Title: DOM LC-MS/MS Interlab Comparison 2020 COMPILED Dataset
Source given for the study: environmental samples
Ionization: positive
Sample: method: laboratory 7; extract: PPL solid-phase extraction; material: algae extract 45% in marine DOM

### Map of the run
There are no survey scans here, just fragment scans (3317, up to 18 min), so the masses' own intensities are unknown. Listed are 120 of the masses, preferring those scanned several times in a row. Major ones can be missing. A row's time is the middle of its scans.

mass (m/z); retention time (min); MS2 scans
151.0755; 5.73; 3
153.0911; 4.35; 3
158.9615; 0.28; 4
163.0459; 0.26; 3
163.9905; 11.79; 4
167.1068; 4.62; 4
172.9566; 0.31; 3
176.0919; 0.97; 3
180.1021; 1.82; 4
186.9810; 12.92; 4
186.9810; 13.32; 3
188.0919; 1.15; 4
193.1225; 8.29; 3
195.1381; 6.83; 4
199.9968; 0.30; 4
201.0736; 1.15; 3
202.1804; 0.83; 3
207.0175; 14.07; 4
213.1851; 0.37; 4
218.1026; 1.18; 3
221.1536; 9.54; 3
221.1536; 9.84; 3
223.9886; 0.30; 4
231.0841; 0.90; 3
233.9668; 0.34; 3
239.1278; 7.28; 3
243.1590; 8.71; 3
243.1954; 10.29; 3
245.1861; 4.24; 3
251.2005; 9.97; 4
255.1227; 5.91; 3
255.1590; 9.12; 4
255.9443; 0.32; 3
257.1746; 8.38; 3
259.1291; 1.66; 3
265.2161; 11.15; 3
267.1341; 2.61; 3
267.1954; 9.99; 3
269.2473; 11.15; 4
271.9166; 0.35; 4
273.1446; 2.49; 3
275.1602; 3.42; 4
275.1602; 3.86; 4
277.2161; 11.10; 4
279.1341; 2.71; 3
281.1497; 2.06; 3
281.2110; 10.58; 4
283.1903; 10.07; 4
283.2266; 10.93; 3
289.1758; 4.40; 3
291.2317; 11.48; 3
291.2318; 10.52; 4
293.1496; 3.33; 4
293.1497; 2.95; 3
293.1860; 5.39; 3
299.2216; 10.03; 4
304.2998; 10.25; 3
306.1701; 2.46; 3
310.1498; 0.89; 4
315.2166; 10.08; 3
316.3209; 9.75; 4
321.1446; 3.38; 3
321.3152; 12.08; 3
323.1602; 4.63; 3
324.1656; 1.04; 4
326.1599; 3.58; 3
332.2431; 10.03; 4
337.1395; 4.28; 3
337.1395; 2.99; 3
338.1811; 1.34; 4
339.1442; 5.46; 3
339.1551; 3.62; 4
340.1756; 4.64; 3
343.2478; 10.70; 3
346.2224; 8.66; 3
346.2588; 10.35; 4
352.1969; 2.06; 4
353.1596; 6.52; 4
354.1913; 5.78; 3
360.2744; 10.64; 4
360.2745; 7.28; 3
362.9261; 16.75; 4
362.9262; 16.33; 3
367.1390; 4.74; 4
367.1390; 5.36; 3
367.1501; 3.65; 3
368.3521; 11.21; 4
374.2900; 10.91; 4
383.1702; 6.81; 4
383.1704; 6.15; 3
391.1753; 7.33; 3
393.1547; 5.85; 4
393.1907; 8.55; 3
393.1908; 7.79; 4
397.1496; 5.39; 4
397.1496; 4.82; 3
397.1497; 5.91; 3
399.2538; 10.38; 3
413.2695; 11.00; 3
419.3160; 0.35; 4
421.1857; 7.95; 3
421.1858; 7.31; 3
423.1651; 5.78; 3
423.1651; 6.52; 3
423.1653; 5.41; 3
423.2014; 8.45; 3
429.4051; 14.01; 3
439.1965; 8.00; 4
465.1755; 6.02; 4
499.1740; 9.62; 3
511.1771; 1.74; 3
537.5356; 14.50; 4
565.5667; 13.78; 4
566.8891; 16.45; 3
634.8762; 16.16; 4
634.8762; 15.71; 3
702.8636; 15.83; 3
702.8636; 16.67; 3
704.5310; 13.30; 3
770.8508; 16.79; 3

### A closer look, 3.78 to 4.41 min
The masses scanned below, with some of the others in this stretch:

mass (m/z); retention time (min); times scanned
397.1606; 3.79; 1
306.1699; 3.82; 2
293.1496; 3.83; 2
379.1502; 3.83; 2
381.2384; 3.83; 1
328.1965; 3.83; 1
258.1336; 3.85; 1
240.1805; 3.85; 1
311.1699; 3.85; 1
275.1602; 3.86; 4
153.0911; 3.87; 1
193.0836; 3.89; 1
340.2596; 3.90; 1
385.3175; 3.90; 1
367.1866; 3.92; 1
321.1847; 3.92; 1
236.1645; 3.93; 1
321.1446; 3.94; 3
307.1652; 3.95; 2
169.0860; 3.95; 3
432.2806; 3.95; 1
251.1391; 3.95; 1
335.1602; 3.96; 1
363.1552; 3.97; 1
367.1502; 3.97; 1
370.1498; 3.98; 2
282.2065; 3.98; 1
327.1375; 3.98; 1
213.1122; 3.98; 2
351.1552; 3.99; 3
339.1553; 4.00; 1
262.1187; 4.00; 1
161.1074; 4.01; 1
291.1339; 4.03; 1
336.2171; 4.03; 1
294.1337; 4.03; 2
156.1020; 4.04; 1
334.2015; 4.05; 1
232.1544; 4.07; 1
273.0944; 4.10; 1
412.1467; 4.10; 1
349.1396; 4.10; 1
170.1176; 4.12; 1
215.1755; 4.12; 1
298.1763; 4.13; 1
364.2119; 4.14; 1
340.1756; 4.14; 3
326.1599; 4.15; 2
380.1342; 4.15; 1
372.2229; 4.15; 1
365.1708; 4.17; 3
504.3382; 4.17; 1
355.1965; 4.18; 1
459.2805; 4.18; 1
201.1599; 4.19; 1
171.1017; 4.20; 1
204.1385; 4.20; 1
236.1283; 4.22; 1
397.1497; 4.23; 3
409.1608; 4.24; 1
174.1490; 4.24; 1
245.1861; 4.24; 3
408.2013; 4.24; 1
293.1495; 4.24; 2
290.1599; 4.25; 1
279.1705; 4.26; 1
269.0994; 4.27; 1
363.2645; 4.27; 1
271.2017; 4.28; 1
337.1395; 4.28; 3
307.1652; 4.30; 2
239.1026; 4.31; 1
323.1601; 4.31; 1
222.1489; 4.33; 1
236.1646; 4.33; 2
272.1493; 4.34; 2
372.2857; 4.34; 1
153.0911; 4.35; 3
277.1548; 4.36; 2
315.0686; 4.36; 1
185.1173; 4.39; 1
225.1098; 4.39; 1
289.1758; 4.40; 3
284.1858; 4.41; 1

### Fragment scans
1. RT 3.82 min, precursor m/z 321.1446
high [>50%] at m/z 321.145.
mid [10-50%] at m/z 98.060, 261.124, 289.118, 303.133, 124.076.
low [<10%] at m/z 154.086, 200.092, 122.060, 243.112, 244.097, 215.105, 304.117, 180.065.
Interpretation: Composition C16H21N2O5+; not identified further. (p = 0.99)

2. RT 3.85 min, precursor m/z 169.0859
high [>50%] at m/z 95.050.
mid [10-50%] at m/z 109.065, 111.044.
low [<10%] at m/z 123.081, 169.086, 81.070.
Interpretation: Composition C9H13O3+; not identified further. (p = 0.99)

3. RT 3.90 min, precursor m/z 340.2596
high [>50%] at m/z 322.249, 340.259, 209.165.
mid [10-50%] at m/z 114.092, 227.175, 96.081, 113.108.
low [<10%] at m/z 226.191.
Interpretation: Composition C18H34N3O3+; not identified further. (p = 0.99) Class: Lactams.

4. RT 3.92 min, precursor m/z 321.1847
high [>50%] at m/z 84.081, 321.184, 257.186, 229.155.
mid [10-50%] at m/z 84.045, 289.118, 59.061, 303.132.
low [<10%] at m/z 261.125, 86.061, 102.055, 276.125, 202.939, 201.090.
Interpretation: Low-mass fragments fit 102.055 C4H8NO2+, 86.061 C4H8NO+, 84.081 C5H10N+, 84.045 C4H6NO+. Commonly read as 84.081 (lysine or pipecolate immonium), 84.045 (glutamate or glutamine fragment), though other structures fit.

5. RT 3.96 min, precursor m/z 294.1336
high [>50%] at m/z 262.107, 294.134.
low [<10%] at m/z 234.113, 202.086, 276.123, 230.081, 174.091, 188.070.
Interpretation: Likely formula C15H19NO5 ([M+H]+, ion C15H20NO5+). (p = 0.91)

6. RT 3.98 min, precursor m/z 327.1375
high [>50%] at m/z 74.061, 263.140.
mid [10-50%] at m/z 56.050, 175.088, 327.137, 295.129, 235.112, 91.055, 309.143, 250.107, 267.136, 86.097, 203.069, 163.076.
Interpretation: Low-mass fragments fit 91.055 C7H7+. Commonly read as 91.055 (benzyl or tropylium), though other structures fit.

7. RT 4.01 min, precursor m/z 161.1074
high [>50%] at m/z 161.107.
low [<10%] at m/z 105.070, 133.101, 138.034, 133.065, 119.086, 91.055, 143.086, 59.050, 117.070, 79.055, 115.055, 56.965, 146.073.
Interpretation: Composition C10H13N2+; not identified further.

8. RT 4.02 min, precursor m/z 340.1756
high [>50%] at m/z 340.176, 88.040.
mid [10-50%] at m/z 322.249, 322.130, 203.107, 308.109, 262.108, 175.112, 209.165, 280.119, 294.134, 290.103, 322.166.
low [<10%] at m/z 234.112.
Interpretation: Composition C17H26NO6+; not identified further. (p = 0.97)

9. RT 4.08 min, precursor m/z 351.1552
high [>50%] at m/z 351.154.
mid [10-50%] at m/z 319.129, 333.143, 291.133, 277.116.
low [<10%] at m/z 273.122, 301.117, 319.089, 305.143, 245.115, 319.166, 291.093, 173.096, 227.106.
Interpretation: Tentative composition C17H23N2O6+. A better scan would help confirm this.

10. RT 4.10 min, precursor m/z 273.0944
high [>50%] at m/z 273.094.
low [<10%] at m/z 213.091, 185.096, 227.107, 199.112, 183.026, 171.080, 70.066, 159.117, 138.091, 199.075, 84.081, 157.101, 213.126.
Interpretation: Low-mass fragments fit 157.101 C12H13+, 138.091 C8H12NO+, 84.081 C5H10N+, 70.066 C4H8N+. Commonly read as 84.081 (lysine or pipecolate immonium), 70.066 (proline immonium), though other structures fit.

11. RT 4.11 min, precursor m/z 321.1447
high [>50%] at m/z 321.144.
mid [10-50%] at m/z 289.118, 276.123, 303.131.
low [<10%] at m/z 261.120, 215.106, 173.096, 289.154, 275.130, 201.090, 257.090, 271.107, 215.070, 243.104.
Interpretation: Composition C16H21N2O5+; not identified further. A better scan would help confirm this.

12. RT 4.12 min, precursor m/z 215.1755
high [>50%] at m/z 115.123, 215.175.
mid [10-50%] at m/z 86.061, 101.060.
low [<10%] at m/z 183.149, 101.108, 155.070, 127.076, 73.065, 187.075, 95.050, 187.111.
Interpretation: Likely formula C11H22N2O2 ([M+H]+, ion C11H23N2O2+). (p = 0.85)

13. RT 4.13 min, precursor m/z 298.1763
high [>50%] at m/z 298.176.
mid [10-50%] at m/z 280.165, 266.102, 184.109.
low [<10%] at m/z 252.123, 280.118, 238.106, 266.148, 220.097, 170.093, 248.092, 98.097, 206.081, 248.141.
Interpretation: Tentative composition C14H24N3O4+. (p = 0.64)

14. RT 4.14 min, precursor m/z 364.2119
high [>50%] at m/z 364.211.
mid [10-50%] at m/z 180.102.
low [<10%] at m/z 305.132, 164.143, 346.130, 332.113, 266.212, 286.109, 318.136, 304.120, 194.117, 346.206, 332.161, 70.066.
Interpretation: Tentative composition C20H30NO5+.

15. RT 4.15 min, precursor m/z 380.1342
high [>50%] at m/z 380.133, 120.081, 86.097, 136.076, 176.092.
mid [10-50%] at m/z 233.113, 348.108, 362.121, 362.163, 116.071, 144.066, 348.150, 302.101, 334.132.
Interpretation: Tentative composition C18H22NO8+. (p = 0.84)

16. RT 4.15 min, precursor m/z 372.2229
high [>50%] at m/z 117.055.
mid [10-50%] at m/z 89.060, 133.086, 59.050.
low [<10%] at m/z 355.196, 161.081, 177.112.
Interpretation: [M+NH4]+ of C15H30O9, probably COC(=O)COCCOCCOCCOCCOCCOCCO. (p = 0.73). Class: Carboxylic acids and derivatives.
Ranked candidates for C15H30O9 [M+NH4]+: COC(=O)COCCOCCOCCOCCOCCOCCO, p=0.73; O=C(O)CCOCCOCCOCCOCCOCCOCCO, p=0.05; not listed, p=0.22

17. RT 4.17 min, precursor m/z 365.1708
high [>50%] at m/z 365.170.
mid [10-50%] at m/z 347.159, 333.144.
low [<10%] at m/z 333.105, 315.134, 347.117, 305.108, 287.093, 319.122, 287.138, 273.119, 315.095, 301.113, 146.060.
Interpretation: Composition C18H25N2O6+; not identified further.

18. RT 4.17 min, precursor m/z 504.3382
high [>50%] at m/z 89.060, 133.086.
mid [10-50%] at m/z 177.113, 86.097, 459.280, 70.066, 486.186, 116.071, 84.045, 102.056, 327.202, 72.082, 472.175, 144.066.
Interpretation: Tentative composition C22H50NO11+. The call may need more than this one scan. (p = 0.71)

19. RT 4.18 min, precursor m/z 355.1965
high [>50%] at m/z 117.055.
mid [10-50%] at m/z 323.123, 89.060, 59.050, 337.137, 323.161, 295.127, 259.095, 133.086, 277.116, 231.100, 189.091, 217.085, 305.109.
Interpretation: Elutes with scan 16, and together they fit one molecule, C15H30O9, as [M+NH4]+ there and [M+H]+ here. Without that clue: Low-mass fragments fit 133.086 C6H13O3+, 117.055 C5H9O3+, 89.060 C4H9O2+. Commonly read as 89.060 (polyethylene glycol unit), though other structures fit.

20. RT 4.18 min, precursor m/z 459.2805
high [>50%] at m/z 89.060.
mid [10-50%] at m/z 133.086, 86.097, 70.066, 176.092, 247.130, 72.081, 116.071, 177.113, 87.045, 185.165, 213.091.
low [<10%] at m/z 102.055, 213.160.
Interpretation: Low-mass fragments fit 133.086 C6H13O3+, 116.071 C5H10NO2+, 89.060 C4H9O2+, 86.097 C5H12N+, 72.081 C4H10N+. Commonly read as 133.086 (polyethylene glycol unit), 89.060 (polyethylene glycol unit), 86.097 (leucine or isoleucine immonium), though other structures fit.

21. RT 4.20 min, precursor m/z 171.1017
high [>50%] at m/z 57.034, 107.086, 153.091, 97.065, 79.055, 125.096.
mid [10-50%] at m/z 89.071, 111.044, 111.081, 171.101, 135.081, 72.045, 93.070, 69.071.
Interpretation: Likely formula C9H14O3 ([M+H]+, ion C9H15O3+). (p = 0.87).
Ranked candidates for C9H14O3 [M+H]+: 5-(3-oxopentyl)oxolan-2-one, CCC(=O)CCC1CCC(=O)O1, p=0.20; not listed, p=0.80

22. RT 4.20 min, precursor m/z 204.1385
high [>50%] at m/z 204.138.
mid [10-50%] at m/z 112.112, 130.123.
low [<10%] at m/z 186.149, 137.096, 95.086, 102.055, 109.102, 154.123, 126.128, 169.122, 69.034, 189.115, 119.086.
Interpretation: Tentative composition C13H18NO+. This ion alone may not settle the call. (p = 0.54)

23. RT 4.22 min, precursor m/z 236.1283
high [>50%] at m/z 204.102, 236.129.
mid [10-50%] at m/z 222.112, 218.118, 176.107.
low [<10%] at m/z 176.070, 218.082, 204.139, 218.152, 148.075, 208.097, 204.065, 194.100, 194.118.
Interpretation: Likely formula C13H17NO3 ([M+H]+, ion C13H18NO3+). (p = 0.82)

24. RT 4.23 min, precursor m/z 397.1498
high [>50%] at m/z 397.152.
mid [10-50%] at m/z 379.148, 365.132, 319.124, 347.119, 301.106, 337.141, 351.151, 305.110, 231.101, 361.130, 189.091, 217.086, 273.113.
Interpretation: Likely formula C19H24O9 ([M+H]+, ion C19H25O9+).

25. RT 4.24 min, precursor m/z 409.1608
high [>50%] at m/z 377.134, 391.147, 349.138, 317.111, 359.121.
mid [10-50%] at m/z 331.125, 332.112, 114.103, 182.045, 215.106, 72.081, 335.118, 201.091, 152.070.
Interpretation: Low-mass fragments fit 114.103 C5H12N3+, 72.081 C4H10N+.

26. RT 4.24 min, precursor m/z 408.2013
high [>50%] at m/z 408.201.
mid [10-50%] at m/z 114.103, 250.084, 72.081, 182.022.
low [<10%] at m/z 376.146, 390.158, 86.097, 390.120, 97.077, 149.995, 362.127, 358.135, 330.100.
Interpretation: Low-mass fragments fit 114.103 C5H12N3+, 97.077 C5H9N2+, 86.097 C5H12N+, 72.081 C4H10N+.

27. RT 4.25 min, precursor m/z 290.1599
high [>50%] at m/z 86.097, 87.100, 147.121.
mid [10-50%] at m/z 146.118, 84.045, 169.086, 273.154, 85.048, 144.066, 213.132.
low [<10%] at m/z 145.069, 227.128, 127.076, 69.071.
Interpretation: Tentative composition C13H24NO6+. (p = 0.75)

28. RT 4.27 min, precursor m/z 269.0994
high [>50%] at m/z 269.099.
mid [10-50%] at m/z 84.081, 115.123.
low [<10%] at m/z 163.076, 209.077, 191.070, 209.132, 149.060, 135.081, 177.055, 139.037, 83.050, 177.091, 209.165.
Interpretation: Low-mass fragments fit 115.123 C6H15N2+, 83.050 C5H7O+.

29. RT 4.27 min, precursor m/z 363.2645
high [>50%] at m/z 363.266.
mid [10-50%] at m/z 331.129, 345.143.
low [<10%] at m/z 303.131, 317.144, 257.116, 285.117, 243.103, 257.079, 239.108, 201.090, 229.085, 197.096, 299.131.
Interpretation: Unassigned.

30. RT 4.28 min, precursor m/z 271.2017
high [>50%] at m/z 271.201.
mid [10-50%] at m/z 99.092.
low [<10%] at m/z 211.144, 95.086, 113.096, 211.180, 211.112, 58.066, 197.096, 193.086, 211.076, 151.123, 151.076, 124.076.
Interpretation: Likely formula C14H26N2O3 ([M+H]+, ion C14H27N2O3+). A better scan would help confirm this. (p = 0.79)

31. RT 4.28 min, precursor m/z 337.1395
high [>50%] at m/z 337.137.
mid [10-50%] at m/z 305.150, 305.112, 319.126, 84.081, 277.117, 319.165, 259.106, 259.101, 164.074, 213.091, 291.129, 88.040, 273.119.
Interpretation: Low-mass fragments fit 88.040 C3H6NO2+, 84.081 C5H10N+. Commonly read as 84.081 (lysine or pipecolate immonium), though other structures fit.

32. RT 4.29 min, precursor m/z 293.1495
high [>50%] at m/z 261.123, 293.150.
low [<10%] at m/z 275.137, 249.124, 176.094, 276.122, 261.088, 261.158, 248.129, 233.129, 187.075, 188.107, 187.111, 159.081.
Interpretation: Likely formula C15H20N2O4 ([M+H]+, ion C15H21N2O4+). (p = 0.73)

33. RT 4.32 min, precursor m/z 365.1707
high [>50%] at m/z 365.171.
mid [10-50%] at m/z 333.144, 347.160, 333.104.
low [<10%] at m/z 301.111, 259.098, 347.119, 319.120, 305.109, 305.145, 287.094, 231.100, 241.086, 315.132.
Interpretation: Tentative composition C18H25N2O6+. A better scan would help confirm this.

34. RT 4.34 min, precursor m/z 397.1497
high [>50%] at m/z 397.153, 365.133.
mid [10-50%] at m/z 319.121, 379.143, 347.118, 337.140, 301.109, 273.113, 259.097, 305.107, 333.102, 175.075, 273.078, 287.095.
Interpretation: Unassigned.

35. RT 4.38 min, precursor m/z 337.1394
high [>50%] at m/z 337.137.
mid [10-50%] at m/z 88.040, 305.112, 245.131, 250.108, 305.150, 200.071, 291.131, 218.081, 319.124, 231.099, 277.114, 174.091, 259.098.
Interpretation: Reads as metal adduct ion. (p = 0.57)

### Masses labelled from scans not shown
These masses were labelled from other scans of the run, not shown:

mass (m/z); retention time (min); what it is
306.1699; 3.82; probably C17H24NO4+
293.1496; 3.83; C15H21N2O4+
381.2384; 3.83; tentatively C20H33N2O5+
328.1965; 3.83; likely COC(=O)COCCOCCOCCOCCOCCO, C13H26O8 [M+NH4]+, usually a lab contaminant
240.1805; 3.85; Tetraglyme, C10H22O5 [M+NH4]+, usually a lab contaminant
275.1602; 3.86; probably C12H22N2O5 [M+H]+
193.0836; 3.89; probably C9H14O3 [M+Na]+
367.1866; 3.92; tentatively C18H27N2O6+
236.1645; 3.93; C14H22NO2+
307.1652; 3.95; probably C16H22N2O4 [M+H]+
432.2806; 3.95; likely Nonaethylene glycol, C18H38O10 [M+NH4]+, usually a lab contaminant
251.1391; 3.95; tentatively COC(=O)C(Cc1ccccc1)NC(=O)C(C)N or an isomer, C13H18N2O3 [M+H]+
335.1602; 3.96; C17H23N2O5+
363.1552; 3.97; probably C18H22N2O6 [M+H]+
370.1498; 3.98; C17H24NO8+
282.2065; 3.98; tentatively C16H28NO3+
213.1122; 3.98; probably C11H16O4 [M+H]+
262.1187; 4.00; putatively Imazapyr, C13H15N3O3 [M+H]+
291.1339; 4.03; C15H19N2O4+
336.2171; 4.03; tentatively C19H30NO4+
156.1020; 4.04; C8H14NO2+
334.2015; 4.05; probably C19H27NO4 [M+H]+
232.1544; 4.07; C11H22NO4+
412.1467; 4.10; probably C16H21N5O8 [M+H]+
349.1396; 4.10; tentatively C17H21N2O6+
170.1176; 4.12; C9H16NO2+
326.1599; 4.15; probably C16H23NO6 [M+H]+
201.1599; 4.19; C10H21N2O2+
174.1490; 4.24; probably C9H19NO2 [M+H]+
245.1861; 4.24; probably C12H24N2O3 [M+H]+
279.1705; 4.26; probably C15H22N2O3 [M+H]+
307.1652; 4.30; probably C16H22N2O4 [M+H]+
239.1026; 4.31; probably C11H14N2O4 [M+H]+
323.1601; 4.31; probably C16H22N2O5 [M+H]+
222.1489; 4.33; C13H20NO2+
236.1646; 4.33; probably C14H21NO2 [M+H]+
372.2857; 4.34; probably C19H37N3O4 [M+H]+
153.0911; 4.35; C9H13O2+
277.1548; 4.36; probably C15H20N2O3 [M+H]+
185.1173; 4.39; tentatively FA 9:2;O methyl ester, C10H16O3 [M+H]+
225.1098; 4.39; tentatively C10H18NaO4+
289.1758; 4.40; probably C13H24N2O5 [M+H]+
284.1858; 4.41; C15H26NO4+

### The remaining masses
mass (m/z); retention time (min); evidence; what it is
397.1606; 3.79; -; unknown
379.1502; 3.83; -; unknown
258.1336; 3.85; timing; probably [M+H-NH3]+ of the molecule that gives 275.1602 (C12H22N2O5)
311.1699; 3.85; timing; probably [M+H]+ of the molecule that gives 328.1965 (likely COC(=O)COCCOCCOCCOCCOCCO), usually a lab contaminant
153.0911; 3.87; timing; probably [M+H-H2O]+ of the molecule that gives 193.0836 (C9H14O3)
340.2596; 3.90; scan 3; C18H34N3O3+
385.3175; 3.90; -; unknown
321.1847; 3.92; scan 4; unknown
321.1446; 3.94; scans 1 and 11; C16H21N2O5+
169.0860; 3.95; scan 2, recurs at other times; C9H13O3+ (perhaps background, or a peak's tail)
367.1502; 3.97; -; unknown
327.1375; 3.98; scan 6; unknown
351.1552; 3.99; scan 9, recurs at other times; tentatively C17H23N2O6+ (perhaps background, or a peak's tail)
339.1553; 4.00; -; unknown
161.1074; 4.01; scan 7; probably C10H13N2+
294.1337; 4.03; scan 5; probably C15H19NO5 [M+H]+
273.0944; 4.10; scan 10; unknown
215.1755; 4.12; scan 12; probably C11H22N2O2 [M+H]+
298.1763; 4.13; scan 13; tentatively C14H24N3O4+
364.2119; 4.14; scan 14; tentatively C20H30NO5+
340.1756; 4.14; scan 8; C17H26NO6+
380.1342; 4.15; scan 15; tentatively C18H22NO8+
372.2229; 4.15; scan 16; likely COC(=O)COCCOCCOCCOCCOCCOCCO, C15H30O9 [M+NH4]+, usually a lab contaminant
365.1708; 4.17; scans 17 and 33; probably C18H25N2O6+
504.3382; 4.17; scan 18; tentatively C22H50NO11+
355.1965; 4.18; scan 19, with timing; probably [M+H]+ of the molecule that gives 372.2229 (likely COC(=O)COCCOCCOCCOCCOCCOCCO), usually a lab contaminant
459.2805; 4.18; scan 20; unknown
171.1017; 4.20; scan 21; probably C9H14O3 [M+H]+
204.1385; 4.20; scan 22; tentatively C13H18NO+
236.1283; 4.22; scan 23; probably C13H17NO3 [M+H]+
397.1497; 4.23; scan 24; probably C19H24O9 [M+H]+
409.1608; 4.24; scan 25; unknown
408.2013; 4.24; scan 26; unknown
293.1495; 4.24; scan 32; probably C15H20N2O4 [M+H]+
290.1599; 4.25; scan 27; tentatively C13H24NO6+
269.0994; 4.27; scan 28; unknown
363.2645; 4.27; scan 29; unknown
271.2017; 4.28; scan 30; probably C14H26N2O3 [M+H]+
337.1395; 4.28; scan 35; probably a metal adduct ion
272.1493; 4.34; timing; probably [M+H-NH3]+ of the molecule that gives 289.1758 (C13H24N2O5)
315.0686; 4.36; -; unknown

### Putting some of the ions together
- At 3.83 min, 2 masses probably come from one molecule, likely COC(=O)COCCOCCOCCOCCOCCO (C13H26O8), usually a lab contaminant: 328.1965 [M+NH4]+ and 311.1699 [M+H]+.
- At 3.86 min, 2 masses probably come from one molecule, C12H22N2O5: 275.1602 [M+H]+ and 258.1336 [M+H-NH3]+.
- At 3.89 min, 2 masses probably come from one molecule, C9H14O3: 193.0836 [M+Na]+ and 153.0911 [M+H-H2O]+.
- At 4.15 min, 2 masses probably come from one molecule, likely COC(=O)COCCOCCOCCOCCOCCOCCO (C15H30O9), usually a lab contaminant: 372.2229 [M+NH4]+ and 355.1965 [M+H]+.
- At 4.40 min, 2 masses probably come from one molecule, C13H24N2O5: 289.1758 [M+H]+ and 272.1493 [M+H-NH3]+.